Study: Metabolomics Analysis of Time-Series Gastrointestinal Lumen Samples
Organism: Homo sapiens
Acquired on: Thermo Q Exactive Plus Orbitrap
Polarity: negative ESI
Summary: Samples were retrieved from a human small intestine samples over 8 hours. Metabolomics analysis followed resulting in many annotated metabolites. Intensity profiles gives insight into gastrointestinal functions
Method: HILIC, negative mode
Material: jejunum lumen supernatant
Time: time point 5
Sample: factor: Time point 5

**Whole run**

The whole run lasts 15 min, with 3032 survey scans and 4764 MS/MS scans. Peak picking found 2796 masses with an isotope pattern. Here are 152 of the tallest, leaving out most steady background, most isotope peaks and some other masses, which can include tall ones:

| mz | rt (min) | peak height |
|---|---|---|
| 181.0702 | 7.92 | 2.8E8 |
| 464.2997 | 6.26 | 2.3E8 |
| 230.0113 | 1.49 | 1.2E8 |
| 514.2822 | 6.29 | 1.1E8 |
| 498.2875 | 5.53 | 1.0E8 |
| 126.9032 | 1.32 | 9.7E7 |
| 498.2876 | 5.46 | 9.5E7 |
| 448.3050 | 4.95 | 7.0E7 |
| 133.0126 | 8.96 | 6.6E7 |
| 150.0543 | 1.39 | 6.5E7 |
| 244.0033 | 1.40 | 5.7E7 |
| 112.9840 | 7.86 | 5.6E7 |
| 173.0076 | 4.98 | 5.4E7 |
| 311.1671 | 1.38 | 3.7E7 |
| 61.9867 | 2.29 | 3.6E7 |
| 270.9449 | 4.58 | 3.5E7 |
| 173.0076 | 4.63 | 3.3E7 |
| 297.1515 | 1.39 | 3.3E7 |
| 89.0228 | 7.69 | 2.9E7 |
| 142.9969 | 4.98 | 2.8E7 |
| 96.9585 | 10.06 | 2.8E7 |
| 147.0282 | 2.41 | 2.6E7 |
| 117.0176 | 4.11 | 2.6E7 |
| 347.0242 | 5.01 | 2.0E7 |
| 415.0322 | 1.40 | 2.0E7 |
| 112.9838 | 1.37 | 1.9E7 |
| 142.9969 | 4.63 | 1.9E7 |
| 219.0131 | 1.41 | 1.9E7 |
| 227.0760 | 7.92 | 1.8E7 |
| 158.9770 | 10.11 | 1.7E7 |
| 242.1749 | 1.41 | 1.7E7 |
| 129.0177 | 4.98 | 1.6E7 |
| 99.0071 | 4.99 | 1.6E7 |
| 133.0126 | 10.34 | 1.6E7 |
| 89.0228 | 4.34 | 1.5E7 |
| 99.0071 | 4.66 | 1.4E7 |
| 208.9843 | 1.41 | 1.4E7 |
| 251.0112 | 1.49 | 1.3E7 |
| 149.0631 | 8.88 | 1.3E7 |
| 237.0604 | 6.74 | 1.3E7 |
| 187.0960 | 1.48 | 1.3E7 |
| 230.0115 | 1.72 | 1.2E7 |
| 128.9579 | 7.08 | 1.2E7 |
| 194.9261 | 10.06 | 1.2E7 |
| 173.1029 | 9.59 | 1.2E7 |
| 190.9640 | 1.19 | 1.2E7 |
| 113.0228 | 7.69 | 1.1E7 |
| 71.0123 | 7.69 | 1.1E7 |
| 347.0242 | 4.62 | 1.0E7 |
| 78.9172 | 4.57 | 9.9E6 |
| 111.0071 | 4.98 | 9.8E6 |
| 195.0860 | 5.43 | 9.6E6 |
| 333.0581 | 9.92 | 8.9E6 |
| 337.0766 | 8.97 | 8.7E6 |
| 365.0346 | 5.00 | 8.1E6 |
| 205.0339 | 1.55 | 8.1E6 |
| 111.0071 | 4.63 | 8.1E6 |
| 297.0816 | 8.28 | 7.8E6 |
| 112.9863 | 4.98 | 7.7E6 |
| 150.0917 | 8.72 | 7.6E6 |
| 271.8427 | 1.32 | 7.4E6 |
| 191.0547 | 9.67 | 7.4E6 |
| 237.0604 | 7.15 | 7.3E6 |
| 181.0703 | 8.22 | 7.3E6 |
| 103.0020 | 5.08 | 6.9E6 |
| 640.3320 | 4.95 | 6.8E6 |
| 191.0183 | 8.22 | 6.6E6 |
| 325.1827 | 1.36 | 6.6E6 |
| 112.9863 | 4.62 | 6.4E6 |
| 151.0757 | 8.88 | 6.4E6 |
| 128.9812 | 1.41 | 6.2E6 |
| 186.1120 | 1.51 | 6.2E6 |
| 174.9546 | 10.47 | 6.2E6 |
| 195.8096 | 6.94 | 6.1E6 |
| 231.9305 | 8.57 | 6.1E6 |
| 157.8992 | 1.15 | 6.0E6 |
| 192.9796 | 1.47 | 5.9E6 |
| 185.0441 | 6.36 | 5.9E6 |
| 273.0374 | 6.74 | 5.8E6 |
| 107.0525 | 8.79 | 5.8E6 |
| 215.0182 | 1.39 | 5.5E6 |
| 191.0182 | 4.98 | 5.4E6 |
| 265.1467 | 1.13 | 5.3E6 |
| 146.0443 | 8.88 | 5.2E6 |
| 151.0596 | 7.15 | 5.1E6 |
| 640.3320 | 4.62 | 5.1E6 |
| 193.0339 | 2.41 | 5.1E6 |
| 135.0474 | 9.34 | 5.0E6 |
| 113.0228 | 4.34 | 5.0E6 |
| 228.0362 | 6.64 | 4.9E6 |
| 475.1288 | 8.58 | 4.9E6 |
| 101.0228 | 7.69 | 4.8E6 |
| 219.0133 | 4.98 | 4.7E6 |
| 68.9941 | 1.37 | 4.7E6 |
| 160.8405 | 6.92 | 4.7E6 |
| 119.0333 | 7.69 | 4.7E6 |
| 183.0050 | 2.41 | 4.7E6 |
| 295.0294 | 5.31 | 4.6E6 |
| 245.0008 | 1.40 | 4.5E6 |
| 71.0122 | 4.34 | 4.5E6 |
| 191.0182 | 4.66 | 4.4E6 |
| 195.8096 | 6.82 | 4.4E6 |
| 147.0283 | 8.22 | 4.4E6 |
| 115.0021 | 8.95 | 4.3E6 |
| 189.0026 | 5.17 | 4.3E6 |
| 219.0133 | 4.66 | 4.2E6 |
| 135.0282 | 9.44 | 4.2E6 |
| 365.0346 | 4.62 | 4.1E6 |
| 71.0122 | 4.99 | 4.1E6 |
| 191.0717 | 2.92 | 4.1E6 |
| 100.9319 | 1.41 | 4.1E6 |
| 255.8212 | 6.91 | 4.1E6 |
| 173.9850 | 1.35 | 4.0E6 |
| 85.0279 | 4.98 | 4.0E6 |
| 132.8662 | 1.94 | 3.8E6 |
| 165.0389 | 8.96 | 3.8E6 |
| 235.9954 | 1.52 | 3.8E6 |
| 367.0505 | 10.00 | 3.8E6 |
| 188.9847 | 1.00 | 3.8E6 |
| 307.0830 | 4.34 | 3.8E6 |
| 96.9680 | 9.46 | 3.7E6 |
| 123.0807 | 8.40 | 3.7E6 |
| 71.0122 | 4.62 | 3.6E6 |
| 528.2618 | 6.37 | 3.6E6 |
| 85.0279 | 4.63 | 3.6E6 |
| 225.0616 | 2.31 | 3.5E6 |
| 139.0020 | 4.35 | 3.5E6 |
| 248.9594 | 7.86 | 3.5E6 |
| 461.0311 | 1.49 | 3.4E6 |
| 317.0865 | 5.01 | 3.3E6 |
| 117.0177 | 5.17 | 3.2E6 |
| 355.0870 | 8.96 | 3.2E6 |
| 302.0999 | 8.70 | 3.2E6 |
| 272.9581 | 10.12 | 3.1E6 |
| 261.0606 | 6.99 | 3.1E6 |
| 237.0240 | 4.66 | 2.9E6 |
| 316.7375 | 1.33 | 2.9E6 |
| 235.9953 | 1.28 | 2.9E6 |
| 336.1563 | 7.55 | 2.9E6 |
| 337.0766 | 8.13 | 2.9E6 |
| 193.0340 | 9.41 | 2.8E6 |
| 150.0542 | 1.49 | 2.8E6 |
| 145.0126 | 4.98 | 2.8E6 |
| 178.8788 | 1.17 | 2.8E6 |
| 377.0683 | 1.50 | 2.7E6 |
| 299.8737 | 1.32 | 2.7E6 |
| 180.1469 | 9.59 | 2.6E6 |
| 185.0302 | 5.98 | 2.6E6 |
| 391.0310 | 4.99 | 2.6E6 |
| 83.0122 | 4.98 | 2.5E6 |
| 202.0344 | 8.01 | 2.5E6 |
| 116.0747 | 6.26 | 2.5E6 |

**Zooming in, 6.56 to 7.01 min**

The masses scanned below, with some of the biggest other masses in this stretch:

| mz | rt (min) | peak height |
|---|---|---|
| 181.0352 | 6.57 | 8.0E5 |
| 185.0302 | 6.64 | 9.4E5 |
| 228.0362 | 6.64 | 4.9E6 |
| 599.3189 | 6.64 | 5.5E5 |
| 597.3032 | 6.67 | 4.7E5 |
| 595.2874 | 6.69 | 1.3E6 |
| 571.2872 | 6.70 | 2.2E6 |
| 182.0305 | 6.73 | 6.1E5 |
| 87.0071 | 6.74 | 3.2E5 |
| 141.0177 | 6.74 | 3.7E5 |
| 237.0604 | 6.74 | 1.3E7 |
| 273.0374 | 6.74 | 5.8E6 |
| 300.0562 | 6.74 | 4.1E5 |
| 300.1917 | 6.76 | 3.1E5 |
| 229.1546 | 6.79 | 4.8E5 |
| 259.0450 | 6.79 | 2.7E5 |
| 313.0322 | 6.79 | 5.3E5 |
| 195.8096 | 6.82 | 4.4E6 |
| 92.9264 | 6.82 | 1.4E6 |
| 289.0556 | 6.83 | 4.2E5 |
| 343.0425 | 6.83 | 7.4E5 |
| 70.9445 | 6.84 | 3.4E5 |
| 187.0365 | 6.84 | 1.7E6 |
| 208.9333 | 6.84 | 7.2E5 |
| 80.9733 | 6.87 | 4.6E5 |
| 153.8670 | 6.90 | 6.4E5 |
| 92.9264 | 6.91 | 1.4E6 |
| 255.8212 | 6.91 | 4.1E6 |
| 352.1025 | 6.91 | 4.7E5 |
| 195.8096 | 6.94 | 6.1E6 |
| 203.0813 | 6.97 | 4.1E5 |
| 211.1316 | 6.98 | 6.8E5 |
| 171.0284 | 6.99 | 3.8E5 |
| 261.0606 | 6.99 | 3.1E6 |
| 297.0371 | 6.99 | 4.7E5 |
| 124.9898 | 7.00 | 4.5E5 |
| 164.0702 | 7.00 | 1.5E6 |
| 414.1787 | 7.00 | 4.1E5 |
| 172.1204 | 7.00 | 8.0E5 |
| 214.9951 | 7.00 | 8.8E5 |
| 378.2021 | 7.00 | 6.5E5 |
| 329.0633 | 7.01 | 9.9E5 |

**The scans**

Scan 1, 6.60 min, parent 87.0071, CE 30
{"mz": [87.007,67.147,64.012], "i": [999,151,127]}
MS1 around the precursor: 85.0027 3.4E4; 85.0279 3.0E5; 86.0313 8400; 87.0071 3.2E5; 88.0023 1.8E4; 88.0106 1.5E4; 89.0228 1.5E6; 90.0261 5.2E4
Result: Composition C3H3O3-; not identified further. May be an in-source fragment.

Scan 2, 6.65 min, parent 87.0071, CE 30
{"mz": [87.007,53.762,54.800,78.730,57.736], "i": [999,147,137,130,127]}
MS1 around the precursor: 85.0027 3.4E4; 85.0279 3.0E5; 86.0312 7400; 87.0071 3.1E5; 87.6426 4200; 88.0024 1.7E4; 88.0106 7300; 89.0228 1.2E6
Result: Tentative composition C3H3O3-. This ion alone may not settle the call.

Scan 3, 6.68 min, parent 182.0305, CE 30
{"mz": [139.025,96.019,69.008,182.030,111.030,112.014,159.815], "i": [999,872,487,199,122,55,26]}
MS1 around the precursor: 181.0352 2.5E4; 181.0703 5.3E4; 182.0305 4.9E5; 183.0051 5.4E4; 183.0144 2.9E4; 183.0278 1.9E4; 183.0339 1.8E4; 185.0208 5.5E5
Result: Ion C5H4N5O3-, likely [M-H]- of C5H5N5O3; structure open. Confidence 0.99.
Structure candidates for C5H5N5O3 [M-H]-, most likely first: Spiroiminodihydantoin, NC1=NC2(NC(=O)NC2=O)C(=O)N1 0.21 | 5-amino-3,7-dihydropurine-2,6,8-trione, NC12NC(=O)N=C1NC(=O)NC2=O 0.09 | 2-amino-4-hydroxy-1,9-dihydropurine-6,8-dione, NC1=NC2(O)NC(=O)N=C2C(=O)N1 0.06 | other 0.64
Annotated peaks: 69.008 C2HN2O- | 96.019 C3H2N3O- loss of C2H2N2O2 | 112.014 C3H2N3O2- loss of C2H2N2O | 139.025 C4H3N4O2- loss of HNCO | 182.030 precursor

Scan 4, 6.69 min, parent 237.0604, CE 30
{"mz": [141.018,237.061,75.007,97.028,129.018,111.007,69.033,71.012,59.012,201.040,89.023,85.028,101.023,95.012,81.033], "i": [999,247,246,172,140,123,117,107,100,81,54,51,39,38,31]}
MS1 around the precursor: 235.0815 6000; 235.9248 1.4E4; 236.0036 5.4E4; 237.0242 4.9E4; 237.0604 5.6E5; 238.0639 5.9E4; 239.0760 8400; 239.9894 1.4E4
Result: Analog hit: Glucoheptonic acid | O=C(O)C(O)C(O)C(O)C(O)C(O)CO | [M-H]- | delta +12.0000 | +C. (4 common, 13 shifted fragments) Formula C8H14O8, [M-H]-. The link is tentative.
Annotated peaks: 59.012 C2H3O2- | 69.033 C4H5O- | 71.012 C3H3O2- | 75.007 C2H3O3- | 81.033 C5H5O- | 85.028 C4H5O2- | 89.023 C3H5O3- | 95.012 C5H3O2- | 97.028 C5H5O2- | 101.023 C4H5O3- | 111.007 C5H3O3- | 129.018 C5H5O4- | 141.018 C6H5O4- | 201.040 C8H9O6- loss of 2 H2O | 237.061 precursor

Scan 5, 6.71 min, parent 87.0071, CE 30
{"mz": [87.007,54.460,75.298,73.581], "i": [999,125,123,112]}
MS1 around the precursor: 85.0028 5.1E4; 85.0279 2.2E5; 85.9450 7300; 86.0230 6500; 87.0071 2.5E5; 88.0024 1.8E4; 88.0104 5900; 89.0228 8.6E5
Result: Tentative composition C3H3O3-. This ion alone may not settle the call.

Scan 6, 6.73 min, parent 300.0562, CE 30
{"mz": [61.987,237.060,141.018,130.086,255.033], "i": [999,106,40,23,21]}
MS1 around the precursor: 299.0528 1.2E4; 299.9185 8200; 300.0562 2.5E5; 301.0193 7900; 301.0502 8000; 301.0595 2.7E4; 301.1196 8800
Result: Appears at about the same time as scan 4, and the two masses fit one molecule, C8H14O8, as [M-H]- there and [M+NO3]- here. Without that clue: Reads as inorganic or metal-containing ion. Confidence 0.80.

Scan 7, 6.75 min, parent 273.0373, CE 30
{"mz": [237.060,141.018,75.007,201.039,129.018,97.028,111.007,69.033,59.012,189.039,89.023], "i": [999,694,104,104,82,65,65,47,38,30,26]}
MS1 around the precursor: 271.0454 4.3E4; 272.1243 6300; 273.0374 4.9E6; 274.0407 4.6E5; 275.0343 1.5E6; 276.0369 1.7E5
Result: Comes out with scan 4, and together they fit one molecule, C8H14O8, as [M-H]- there and [M+Cl]- here. That would make the ion C8H14ClO8-.
Structure candidates for C8H14O8 [M+Cl]-, most likely first: 3,4,5-trihydroxy-6-(1,2,3-trihydroxypropyl)oxan-2-one, O=C1OC(C(O)C(O)CO)C(O)C(O)C1O 0.09 | O=C1OC(C(O)C(O)C(O)CO)C(O)C1O 0.09 | O=C(O)C(=O)CC(O)C(O)C(O)C(O)CO 0.05 | 1,2,3,6,7,8-hexahydroxyoctane-4,5-dione, O=C(C(=O)C(O)C(O)CO)C(O)C(O)CO 0.05 | 3-Deoxy-manno-oct-2-ulosonic acid, O=C(O)C1(O)CC(O)C(O)C(C(O)CO)O1 0.05 | other 0.67
Annotated peaks: 69.033 C4H5O- | 75.007 C2H3O3- | 97.028 C5H5O2- | 111.007 C5H3O3- | 129.018 C5H5O4- | 141.018 C6H5O4- | 201.039 C8H9O6- | 237.060 C8H13O8- loss of HCl

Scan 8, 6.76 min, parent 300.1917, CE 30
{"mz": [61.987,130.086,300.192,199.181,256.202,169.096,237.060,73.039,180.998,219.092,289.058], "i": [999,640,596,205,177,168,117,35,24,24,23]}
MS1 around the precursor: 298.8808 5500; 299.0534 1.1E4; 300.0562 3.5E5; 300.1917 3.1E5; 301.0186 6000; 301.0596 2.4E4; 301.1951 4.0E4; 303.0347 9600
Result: Composition C14H26N3O4-; not identified further. A better scan would help confirm this. Confidence 0.98. The spectrum may be mixed.
Annotated peaks: 130.086 C6H12NO2- | 169.096 C8H13N2O2- | 199.181 C11H23N2O- | 256.202 C13H26N3O2- loss of CO2 | 300.192 precursor

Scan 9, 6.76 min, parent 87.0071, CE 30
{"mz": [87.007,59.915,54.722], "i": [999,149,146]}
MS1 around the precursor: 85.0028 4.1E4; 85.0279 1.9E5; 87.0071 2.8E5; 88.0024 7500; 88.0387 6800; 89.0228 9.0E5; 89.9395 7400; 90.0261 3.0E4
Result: Composition C3H3O3-; not identified further. May be an in-source fragment.

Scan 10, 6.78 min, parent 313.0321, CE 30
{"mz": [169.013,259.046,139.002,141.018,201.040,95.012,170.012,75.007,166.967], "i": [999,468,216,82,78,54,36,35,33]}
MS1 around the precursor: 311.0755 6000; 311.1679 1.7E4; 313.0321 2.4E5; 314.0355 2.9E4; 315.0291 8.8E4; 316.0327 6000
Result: Ranked ion formulas (unconfirmed): C10H14ClO9- 0.15; C11H10ClN4O5- 0.09.

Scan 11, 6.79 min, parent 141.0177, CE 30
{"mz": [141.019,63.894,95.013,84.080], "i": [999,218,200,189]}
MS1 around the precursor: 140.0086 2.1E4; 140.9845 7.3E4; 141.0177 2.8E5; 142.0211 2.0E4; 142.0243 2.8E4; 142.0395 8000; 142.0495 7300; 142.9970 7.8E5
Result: Tentative composition C6H5O4-.

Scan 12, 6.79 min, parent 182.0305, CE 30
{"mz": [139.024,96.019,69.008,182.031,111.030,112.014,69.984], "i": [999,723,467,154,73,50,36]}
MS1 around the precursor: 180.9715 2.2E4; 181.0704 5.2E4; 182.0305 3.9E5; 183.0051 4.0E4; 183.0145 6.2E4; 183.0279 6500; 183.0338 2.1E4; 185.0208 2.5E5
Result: Ion C5H4N5O3-, likely [M-H]- of C5H5N5O3; structure open. Confidence 0.99.
Structure candidates for C5H5N5O3 [M-H]-, most likely first: Spiroiminodihydantoin, NC1=NC2(NC(=O)NC2=O)C(=O)N1 0.21 | 5-amino-3,7-dihydropurine-2,6,8-trione, NC12NC(=O)N=C1NC(=O)NC2=O 0.09 | 2-amino-4-hydroxy-1,9-dihydropurine-6,8-dione, NC1=NC2(O)NC(=O)N=C2C(=O)N1 0.06 | other 0.64
Annotated peaks: 69.008 C2HN2O- | 96.019 C3H2N3O- loss of C2H2N2O2 | 112.014 C3H2N3O2- loss of C2H2N2O | 139.024 C4H3N4O2- loss of HNCO | 182.031 precursor

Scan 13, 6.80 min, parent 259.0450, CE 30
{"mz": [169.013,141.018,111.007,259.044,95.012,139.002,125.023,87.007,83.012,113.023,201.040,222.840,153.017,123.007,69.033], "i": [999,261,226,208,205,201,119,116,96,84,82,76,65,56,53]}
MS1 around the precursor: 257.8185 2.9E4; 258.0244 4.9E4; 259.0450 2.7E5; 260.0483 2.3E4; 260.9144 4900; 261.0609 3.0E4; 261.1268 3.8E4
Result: Ion C10H11O8-, likely [M-H]- of C10H12O8; structure open. Confidence 0.81.
Annotated peaks: 69.033 C4H5O- | 83.012 C4H3O2- | 87.007 C3H3O3- | 95.012 C5H3O2- | 111.007 C5H3O3- | 113.023 C5H5O3- | 125.023 C6H5O3- | 141.018 C6H5O4- | 153.017 C7H5O4- | 169.013 C7H5O5- loss of C3H6O3 | 201.040 C8H9O6- loss of C2H2O2 | 259.044 precursor

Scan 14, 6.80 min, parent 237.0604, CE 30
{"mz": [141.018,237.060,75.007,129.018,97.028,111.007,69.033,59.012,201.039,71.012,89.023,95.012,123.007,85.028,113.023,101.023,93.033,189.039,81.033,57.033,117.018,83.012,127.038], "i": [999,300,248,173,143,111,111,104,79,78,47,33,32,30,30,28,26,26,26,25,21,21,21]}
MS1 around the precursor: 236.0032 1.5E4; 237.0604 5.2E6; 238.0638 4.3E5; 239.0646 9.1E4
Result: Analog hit: Glucoheptonic acid | O=C(O)C(O)C(O)C(O)C(O)C(O)CO | [M-H]- | delta +12.0000 | +C. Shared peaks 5, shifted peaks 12. Likely C8H14O8, observed as [M-H]-. The link is tentative.
Annotated peaks: 57.033 C3H5O- | 59.012 C2H3O2- | 69.033 C4H5O- | 71.012 C3H3O2- | 75.007 C2H3O3- | 81.033 C5H5O- | 83.012 C4H3O2- | 85.028 C4H5O2- | 89.023 C3H5O3- | 95.012 C5H3O2- | 97.028 C5H5O2- | 101.023 C4H5O3- | 111.007 C5H3O3- | 113.023 C5H5O3- | 117.018 C4H5O4- | 127.038 C6H7O3- | 129.018 C5H5O4- | 141.018 C6H5O4- | 189.039 C7H9O6- loss of CH4O2 | 201.039 C8H9O6- loss of 2 H2O | 237.060 precursor

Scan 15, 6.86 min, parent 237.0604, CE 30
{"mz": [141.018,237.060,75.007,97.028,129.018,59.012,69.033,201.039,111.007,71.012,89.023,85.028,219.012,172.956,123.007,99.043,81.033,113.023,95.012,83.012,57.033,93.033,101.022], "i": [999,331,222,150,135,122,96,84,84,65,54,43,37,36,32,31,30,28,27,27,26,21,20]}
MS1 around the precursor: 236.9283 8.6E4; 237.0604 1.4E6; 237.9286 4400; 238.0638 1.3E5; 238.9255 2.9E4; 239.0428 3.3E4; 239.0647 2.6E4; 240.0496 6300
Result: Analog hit: Glucoheptonic acid | O=C(O)C(O)C(O)C(O)C(O)C(O)CO | [M-H]- | delta +12.0000 | +C. 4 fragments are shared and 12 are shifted. Ion C8H13O8-, neutral C8H14O8. The scaffold is a hypothesis.
Annotated peaks: 57.033 C3H5O- | 59.012 C2H3O2- | 69.033 C4H5O- | 71.012 C3H3O2- | 75.007 C2H3O3- | 81.033 C5H5O- | 83.012 C4H3O2- | 85.028 C4H5O2- | 89.023 C3H5O3- | 95.012 C5H3O2- | 97.028 C5H5O2- | 99.043 C5H7O2- | 101.022 C4H5O3- | 111.007 C5H3O3- | 113.023 C5H5O3- | 129.018 C5H5O4- | 141.018 C6H5O4- | 201.039 C8H9O6- loss of 2 H2O | 237.060 precursor

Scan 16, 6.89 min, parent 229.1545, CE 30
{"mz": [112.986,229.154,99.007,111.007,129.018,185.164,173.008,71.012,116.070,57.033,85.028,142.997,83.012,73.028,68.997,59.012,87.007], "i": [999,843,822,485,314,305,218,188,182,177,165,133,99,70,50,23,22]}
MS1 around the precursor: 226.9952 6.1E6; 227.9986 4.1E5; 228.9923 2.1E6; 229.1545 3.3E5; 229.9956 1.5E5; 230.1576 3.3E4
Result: Ion C11H21N2O3-, likely [M-H]- of C11H22N2O3; structure open. Confidence 0.96. Likely class: Carboxylic acids and derivatives. The spectrum may be mixed.
Structure candidates for C11H22N2O3 [M-H]-, most likely first: Leucylvaline, CC(C)CC(N)C(=O)NC(C(=O)O)C(C)C 0.16 | H-Ile-Val-OH, CCC(C)C(N)C(=O)NC(C(=O)O)C(C)C 0.05 | other 0.79
Annotated peaks: 57.033 C3H5O- | 68.997 C3HO2- | 71.012 C3H3O2- | 73.028 C3H5O2- | 83.012 C4H3O2- | 85.028 C4H5O2- | 99.007 C4H3O3- | 111.007 C5H3O3- | 116.070 C5H10NO2- | 185.164 C10H21N2O- loss of CO2 | 229.154 precursor

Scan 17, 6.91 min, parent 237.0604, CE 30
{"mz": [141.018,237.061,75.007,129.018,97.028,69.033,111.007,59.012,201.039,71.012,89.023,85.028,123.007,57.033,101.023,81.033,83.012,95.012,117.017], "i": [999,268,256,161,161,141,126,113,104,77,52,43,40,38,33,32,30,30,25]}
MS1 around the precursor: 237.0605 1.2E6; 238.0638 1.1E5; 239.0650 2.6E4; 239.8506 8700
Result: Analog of Glucoheptonic acid (O=C(O)C(O)C(O)C(O)C(O)C(O)CO); mass difference +12.0000, +C. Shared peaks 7, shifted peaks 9. Formula C8H14O8, [M-H]-. Treat the relationship as a lead only.
Annotated peaks: 57.033 C3H5O- | 59.012 C2H3O2- | 69.033 C4H5O- | 71.012 C3H3O2- | 75.007 C2H3O3- | 81.033 C5H5O- | 83.012 C4H3O2- | 85.028 C4H5O2- | 89.023 C3H5O3- | 95.012 C5H3O2- | 97.028 C5H5O2- | 101.023 C4H5O3- | 111.007 C5H3O3- | 117.017 C4H5O4- | 129.018 C5H5O4- | 141.018 C6H5O4- | 201.039 C8H9O6- loss of 2 H2O | 237.061 precursor

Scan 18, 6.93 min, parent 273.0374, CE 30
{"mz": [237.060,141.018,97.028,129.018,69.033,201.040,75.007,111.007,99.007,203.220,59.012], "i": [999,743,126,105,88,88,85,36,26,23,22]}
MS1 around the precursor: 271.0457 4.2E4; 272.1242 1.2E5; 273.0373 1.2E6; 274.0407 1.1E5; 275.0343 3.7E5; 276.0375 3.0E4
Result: This mass peaks at the same time as that of scan 4, and together they fit one molecule, C8H14O8, as [M-H]- there and [M+Cl]- here. The ion is then C8H14ClO8-.
Structure candidates for C8H14O8 [M+Cl]-, most likely first: 3,4,5-trihydroxy-6-(1,2,3-trihydroxypropyl)oxan-2-one, O=C1OC(C(O)C(O)CO)C(O)C(O)C1O 0.09 | O=C1OC(C(O)C(O)C(O)CO)C(O)C1O 0.09 | O=C(O)C(=O)CC(O)C(O)C(O)C(O)CO 0.05 | 1,2,3,6,7,8-hexahydroxyoctane-4,5-dione, O=C(C(=O)C(O)C(O)CO)C(O)C(O)CO 0.05 | 3-Deoxy-manno-oct-2-ulosonic acid, O=C(O)C1(O)CC(O)C(O)C(C(O)CO)O1 0.05 | other 0.67
Annotated peaks: 69.033 C4H5O- | 75.007 C2H3O3- | 97.028 C5H5O2- | 129.018 C5H5O4- | 141.018 C6H5O4- | 201.040 C8H9O6- | 237.060 C8H13O8- loss of HCl

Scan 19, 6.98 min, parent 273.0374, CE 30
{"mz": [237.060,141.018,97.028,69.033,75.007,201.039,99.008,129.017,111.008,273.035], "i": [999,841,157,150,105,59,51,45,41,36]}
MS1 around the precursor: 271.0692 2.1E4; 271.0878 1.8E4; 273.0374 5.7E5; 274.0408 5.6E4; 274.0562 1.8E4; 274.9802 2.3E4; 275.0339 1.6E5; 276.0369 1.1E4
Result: This mass peaks at the same time as that of scan 4, and the two masses fit one molecule, C8H14O8, as [M-H]- there and [M+Cl]- here. The ion is then C8H14ClO8-.
Structure candidates for C8H14O8 [M+Cl]-, most likely first: 3,4,5-trihydroxy-6-(1,2,3-trihydroxypropyl)oxan-2-one, O=C1OC(C(O)C(O)CO)C(O)C(O)C1O 0.09 | O=C1OC(C(O)C(O)C(O)CO)C(O)C1O 0.09 | O=C(O)C(=O)CC(O)C(O)C(O)C(O)CO 0.05 | 1,2,3,6,7,8-hexahydroxyoctane-4,5-dione, O=C(C(=O)C(O)C(O)CO)C(O)C(O)CO 0.05 | 3-Deoxy-manno-oct-2-ulosonic acid, O=C(O)C1(O)CC(O)C(O)C(C(O)CO)O1 0.05 | other 0.67
Annotated peaks: 69.033 C4H5O- | 75.007 C2H3O3- | 97.028 C5H5O2- | 99.008 C4H3O3- | 111.008 C5H3O3- | 129.017 C5H5O4- | 141.018 C6H5O4- | 201.039 C8H9O6- | 237.060 C8H13O8- loss of HCl | 273.035 precursor

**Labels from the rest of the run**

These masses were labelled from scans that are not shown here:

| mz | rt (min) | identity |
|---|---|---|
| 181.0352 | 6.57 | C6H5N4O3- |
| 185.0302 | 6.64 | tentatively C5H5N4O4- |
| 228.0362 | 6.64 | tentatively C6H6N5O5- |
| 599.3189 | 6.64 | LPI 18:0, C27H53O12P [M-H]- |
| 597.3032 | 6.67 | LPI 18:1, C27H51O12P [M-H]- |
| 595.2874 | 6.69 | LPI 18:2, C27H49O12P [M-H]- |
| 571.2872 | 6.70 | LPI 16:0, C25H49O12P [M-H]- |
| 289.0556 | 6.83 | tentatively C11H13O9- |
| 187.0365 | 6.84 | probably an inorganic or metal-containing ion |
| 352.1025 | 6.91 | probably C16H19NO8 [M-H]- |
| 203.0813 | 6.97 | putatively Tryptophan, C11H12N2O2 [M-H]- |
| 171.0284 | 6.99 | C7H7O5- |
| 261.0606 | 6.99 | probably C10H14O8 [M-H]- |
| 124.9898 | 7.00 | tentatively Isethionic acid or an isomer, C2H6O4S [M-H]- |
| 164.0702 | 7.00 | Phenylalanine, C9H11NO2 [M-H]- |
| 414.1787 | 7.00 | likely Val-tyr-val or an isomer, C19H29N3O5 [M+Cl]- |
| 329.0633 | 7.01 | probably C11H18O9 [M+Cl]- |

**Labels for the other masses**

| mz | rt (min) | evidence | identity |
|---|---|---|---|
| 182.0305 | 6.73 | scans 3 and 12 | probably C5H5N5O3 [M-H]- |
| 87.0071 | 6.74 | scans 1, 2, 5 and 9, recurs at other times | probably C3H3O3- (perhaps background, or a peak's tail) |
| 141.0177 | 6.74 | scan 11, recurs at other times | tentatively C6H5O4- (perhaps background, or a peak's tail) |
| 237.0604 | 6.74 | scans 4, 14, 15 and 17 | probably C8H14O8 [M-H]- |
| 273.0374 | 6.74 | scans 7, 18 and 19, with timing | probably [M+Cl]- of the molecule that gives 237.0604 (C8H14O8) |
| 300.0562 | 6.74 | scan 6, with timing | probably [M+NO3]- of the molecule that gives 237.0604 (C8H14O8) |
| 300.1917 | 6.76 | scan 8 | probably C14H26N3O4- (the spectrum may be mixed) |
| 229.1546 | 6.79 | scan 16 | probably C11H22N2O3 [M-H]- (the spectrum may be mixed) |
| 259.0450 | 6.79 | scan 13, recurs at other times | probably C10H12O8 [M-H]- (perhaps background, or a peak's tail) |
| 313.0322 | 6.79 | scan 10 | unknown |
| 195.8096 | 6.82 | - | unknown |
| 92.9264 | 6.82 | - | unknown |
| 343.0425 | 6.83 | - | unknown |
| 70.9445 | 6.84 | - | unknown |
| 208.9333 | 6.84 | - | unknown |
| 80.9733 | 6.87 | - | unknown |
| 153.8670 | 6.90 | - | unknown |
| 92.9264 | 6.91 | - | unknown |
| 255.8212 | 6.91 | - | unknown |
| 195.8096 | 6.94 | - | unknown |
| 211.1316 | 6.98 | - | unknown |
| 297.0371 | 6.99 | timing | probably [M+Cl]- of the molecule that gives 261.0606 (C10H14O8) |
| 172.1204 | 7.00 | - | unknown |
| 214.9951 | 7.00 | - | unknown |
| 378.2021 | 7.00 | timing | probably [M-H]- of the molecule that gives 414.1787 (likely Val-tyr-val or an isomer) |

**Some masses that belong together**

- At 6.74 min, 3 masses probably come from one molecule, C8H14O8: 237.0604 [M-H]-, 273.0374 [M+Cl]- and 300.0562 [M+NO3]-.
- At 6.99 min, 2 masses probably come from one molecule, C10H14O8: 261.0606 [M-H]- and 297.0371 [M+Cl]-.
- At 7.00 min, 2 masses probably come from one molecule, likely Val-tyr-val or an isomer (C19H29N3O5): 414.1787 [M+Cl]- and 378.2021 [M-H]-.